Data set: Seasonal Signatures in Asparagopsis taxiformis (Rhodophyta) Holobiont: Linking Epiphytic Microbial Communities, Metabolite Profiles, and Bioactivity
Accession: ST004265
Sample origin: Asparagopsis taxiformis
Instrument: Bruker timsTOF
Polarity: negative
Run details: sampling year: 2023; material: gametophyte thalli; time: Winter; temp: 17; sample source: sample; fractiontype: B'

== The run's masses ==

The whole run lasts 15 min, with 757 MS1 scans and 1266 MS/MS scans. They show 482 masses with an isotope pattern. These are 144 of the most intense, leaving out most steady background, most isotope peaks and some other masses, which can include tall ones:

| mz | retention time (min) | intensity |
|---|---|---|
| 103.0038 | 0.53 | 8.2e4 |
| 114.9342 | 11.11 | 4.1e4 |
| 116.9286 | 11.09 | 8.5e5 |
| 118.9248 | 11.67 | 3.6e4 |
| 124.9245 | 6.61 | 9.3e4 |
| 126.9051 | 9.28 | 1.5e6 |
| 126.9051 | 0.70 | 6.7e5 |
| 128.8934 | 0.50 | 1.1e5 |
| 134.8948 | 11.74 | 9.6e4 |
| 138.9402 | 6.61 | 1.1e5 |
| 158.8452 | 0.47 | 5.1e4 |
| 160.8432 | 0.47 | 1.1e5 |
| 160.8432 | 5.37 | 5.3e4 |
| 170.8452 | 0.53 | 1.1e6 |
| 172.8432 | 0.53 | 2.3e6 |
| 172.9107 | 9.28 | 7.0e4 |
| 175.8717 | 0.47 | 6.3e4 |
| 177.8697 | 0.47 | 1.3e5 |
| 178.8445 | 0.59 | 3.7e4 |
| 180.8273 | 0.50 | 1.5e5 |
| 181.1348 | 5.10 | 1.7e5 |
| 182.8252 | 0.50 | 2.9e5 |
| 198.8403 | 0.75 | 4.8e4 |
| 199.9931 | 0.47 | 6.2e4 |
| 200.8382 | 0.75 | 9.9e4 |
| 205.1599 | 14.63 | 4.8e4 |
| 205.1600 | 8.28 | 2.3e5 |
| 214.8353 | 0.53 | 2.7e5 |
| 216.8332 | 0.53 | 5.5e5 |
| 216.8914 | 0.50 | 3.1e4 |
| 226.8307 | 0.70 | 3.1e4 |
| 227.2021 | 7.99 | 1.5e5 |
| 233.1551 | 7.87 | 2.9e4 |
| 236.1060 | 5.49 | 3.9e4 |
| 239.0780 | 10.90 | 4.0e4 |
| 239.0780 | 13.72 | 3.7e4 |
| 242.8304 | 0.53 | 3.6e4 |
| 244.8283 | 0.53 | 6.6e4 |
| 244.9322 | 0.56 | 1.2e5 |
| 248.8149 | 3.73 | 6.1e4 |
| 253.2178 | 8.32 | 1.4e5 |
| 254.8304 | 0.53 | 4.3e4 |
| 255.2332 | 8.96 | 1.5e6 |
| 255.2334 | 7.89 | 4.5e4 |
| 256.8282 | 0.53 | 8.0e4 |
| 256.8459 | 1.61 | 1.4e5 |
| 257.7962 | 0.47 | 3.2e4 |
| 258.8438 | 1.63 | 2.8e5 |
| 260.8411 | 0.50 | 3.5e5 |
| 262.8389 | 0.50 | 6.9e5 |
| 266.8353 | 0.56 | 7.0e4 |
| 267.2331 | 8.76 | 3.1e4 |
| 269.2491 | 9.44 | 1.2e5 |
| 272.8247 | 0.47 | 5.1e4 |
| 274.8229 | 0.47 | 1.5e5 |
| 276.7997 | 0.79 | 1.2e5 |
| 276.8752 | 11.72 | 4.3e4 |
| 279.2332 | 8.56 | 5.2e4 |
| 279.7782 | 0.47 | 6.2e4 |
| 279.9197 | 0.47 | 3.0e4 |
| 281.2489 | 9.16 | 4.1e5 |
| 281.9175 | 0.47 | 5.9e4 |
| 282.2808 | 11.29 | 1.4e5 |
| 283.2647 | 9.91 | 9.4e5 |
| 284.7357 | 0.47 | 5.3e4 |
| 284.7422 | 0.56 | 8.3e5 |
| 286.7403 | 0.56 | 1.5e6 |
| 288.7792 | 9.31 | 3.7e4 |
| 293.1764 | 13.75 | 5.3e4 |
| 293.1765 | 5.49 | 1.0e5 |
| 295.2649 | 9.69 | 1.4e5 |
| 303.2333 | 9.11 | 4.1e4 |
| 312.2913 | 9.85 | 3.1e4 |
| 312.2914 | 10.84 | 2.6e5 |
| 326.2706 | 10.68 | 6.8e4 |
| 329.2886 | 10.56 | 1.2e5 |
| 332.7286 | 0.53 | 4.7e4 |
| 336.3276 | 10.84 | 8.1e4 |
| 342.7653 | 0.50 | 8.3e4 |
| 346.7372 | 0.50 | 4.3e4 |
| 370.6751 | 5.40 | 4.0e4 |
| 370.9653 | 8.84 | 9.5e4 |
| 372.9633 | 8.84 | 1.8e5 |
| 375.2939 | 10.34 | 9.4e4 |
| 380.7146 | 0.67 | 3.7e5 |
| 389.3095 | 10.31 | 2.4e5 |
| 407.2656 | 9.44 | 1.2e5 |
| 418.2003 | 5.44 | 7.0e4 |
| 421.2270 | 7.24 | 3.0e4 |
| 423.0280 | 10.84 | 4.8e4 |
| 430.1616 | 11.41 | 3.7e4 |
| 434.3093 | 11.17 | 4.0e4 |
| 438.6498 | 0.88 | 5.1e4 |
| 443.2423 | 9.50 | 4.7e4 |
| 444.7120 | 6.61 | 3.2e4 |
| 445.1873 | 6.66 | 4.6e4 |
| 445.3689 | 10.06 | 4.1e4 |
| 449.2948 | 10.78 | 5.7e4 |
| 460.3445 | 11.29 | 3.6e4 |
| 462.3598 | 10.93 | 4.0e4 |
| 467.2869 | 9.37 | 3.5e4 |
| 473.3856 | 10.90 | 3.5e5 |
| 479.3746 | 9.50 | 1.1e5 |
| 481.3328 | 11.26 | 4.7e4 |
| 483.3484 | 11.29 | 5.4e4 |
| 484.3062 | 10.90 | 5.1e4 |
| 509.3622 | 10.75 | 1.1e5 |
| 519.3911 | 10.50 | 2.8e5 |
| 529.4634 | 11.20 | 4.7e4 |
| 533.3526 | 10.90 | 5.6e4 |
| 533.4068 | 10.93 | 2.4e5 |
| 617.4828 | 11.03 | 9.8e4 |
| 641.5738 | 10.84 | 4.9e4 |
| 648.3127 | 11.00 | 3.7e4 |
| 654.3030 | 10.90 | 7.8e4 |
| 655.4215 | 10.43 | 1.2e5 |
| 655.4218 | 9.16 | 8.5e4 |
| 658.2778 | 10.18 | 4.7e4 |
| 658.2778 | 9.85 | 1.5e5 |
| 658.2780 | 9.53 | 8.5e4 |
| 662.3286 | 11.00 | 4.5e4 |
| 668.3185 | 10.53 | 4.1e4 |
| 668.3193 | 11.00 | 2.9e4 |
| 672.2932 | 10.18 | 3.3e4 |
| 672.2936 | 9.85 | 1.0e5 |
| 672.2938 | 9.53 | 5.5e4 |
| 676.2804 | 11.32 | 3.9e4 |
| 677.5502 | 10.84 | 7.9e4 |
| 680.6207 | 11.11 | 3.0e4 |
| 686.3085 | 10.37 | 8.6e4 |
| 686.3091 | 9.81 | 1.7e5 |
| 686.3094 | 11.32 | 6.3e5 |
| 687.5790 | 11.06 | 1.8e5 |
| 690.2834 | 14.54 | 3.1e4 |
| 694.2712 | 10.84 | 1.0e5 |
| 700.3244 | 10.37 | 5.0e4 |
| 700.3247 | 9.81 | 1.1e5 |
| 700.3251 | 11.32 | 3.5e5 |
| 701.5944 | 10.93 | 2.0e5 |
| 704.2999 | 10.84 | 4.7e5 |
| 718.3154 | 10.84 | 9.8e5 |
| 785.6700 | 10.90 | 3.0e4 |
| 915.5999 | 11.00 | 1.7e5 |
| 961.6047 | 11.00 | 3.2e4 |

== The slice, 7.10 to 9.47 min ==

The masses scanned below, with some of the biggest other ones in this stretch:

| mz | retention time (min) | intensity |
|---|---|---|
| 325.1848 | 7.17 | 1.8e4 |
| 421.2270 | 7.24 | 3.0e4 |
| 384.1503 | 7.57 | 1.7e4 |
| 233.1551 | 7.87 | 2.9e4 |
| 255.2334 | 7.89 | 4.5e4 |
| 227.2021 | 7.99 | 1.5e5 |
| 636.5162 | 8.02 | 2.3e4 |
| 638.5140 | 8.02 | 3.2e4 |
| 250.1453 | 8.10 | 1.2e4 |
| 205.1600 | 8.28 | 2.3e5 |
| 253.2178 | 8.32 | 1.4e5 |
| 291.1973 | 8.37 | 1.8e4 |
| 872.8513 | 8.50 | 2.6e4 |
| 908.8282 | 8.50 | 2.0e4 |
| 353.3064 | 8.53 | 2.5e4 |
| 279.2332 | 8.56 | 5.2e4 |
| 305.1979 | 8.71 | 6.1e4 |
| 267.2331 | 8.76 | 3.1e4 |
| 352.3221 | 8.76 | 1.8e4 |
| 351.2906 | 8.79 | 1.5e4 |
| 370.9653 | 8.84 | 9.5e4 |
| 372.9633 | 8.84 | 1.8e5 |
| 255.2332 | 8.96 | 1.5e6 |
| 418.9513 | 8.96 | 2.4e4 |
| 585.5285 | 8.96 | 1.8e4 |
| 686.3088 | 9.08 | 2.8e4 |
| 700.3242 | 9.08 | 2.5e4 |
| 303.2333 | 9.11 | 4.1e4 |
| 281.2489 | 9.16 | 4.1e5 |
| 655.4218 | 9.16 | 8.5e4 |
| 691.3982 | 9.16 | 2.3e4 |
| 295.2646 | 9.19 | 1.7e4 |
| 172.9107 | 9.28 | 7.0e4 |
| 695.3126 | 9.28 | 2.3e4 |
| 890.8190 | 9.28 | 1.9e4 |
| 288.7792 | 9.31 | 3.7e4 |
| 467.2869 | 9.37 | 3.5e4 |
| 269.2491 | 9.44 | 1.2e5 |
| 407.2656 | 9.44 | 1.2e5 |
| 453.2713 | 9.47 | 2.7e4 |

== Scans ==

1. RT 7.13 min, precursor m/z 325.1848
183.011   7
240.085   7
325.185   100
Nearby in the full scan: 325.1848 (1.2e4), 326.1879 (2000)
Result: [M-H]- of C18H30O3S; probably Dodecylbenzenesulfonic acid, CCCCCCCCCCCCc1ccc(S(=O)(=O)O)cc1 or a near isomer. Estimated probability 0.79. Likely class: Benzene and substituted derivatives. A better scan would help confirm this.
Assigned peaks:
183.011: C8H7O3S- (C10H22 lost)
325.185: C18H29O3S- precursor
Ranked candidates for C18H30O3S [M-H]-:
Dodecylbenzenesulfonic acid, CCCCCCCCCCCCc1ccc(S(=O)(=O)O)cc1: 0.27
2-dodecylbenzenesulfonic acid, CCCCCCCCCCCCc1ccccc1S(=O)(=O)O: 0.07
3-dodecylbenzenesulfonic acid, CCCCCCCCCCCCc1cccc(S(=O)(=O)O)c1: 0.06
4-(10-methylundecyl)benzenesulfonic acid, CC(C)CCCCCCCCCc1ccc(S(=O)(=O)O)cc1: 0.03
other: 0.57

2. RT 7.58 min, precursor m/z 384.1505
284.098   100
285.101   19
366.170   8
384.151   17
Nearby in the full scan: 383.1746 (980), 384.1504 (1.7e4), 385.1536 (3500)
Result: Best ion formula, uncertain: C19H22N5O2S-. Estimated probability 0.61.
Assigned peaks:
284.098: C14H14N5S- (C5H8O2 lost)
384.151: C19H22N5O2S- precursor

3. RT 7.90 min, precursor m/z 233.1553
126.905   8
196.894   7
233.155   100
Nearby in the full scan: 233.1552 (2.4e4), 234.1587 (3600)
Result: Composition C15H21O2-; not identified further. A better scan would help confirm this.

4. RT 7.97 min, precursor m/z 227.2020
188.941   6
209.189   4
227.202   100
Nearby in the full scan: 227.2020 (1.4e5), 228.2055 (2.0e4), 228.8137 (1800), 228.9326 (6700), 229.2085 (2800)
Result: Composition C14H27O2-; not identified further. A better scan would help confirm this.

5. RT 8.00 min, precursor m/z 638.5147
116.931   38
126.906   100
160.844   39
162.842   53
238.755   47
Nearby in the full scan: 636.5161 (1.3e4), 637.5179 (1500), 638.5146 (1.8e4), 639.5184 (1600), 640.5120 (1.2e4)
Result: Reads as inorganic or metal-containing ion. Estimated probability 0.80.

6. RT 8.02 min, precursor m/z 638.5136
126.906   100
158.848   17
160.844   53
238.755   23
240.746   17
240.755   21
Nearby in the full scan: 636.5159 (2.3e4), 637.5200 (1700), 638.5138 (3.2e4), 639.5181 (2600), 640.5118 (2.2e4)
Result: Reads as inorganic or metal-containing ion. Estimated probability 0.80.

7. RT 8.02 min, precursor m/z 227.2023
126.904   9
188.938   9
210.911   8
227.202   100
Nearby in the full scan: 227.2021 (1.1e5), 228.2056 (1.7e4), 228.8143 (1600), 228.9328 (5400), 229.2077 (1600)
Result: Best ion formula, uncertain: C14H27O2-.

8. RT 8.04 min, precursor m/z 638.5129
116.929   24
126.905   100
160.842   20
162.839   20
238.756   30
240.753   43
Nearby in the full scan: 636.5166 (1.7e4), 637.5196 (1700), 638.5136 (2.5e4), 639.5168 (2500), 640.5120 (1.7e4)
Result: Reads as inorganic or metal-containing ion. Estimated probability 0.80.

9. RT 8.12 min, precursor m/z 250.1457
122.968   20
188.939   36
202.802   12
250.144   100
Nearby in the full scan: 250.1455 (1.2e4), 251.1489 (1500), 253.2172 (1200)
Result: Composition C14H20NO3-; not identified further. A better scan would help confirm this.

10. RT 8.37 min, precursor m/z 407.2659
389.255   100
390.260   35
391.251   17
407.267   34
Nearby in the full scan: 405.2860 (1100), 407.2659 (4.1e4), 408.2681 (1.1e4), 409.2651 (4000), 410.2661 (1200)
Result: Best ion formula, uncertain: C20H39O8-. A better scan would help confirm this. Estimated probability 0.80.
Assigned peaks:
389.255: C20H37O7- (H2O lost)
407.267: C20H39O8- precursor

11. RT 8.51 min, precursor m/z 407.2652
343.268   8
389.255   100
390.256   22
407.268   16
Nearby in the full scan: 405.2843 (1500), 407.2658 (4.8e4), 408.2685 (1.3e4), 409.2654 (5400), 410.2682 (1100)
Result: Best ion formula, uncertain: C20H39O8-. Estimated probability 0.51.
Assigned peaks:
389.255: C20H37O7- (H2O lost)
407.268: C20H39O8- precursor

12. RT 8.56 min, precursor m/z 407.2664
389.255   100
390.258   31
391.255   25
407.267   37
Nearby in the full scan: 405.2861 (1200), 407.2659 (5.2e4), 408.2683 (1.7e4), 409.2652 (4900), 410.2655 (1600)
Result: Best ion formula, uncertain: C20H39O8-. A better scan would help confirm this. Estimated probability 0.79.
Assigned peaks:
389.255: C20H37O7- (H2O lost)
407.267: C20H39O8- precursor

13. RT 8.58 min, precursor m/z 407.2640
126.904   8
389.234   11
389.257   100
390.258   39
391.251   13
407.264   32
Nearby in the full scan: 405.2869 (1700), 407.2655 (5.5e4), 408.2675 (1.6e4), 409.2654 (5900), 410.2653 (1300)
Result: Best ion formula, uncertain: C24H39O3S-. A better scan would help confirm this.

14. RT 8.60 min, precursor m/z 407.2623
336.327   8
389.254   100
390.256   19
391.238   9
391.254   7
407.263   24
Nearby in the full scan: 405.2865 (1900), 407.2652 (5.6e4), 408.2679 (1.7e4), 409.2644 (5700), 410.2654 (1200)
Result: Best ion formula, uncertain: C24H39O3S-. A better scan would help confirm this.

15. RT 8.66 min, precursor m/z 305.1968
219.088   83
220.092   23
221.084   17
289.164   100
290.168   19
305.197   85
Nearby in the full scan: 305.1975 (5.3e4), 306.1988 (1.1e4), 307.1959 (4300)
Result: Best ion formula, uncertain: C15H29O6-. A better scan would help confirm this.

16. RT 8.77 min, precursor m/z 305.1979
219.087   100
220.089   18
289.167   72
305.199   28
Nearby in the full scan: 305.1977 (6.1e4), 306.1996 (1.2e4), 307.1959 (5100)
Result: Best ion formula, uncertain: C15H29O6-. A better scan would help confirm this. Estimated probability 0.79.
Assigned peaks:
219.087: C9H15O6- (C6H14 lost)
305.199: C15H29O6- precursor

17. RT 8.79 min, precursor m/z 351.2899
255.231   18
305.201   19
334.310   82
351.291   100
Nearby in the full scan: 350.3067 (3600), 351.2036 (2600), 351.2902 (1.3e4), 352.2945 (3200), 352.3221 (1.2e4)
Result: Best ion formula, uncertain: C22H39O3-. A better scan would help confirm this.

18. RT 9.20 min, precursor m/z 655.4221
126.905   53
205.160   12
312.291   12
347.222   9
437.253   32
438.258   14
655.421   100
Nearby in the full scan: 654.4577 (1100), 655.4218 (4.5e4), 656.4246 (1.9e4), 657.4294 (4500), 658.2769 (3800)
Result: Best ion formula, uncertain: C39H59O8-. A better scan would help confirm this.

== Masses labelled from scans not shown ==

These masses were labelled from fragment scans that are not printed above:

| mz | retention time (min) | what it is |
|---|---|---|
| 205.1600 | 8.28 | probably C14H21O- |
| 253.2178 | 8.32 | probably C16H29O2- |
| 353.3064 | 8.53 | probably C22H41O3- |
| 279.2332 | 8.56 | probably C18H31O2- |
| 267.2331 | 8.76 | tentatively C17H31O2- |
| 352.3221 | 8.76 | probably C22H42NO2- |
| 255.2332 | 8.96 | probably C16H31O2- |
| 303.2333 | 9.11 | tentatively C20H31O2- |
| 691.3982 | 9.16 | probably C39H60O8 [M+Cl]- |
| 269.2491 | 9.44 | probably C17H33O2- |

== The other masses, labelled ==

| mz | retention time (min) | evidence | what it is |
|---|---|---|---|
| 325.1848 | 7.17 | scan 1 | likely Dodecylbenzenesulfonic acid or an isomer, C18H30O3S [M-H]-, usually a lab contaminant |
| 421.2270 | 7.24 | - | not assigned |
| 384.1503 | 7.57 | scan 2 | tentatively C19H22N5O2S- |
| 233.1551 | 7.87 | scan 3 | probably C15H21O2- |
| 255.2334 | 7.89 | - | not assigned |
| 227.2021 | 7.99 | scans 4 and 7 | probably C14H27O2- |
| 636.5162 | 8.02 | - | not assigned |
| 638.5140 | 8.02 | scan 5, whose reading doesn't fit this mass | not assigned |
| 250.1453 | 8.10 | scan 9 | probably C14H20NO3- |
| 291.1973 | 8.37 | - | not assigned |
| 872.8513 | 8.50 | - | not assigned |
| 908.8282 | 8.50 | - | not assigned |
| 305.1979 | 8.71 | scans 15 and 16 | tentatively C15H29O6- |
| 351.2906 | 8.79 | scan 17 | tentatively C22H39O3- |
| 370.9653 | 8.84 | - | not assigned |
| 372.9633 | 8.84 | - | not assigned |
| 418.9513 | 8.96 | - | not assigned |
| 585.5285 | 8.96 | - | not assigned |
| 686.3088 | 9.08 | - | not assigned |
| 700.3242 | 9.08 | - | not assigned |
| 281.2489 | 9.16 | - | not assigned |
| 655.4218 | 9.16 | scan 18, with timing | probably [M-H]- of the molecule that gives 691.3982 (C39H60O8) |
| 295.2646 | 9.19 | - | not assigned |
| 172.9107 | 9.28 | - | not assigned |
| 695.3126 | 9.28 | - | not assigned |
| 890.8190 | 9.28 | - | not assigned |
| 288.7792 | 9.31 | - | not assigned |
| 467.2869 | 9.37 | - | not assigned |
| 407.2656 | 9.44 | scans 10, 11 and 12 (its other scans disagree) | tentatively C20H39O8- |
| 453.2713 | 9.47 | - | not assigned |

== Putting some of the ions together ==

- At 9.16 min, 2 masses probably come from one molecule, C39H60O8: 691.3982 [M+Cl]- and 655.4218 [M-H]-.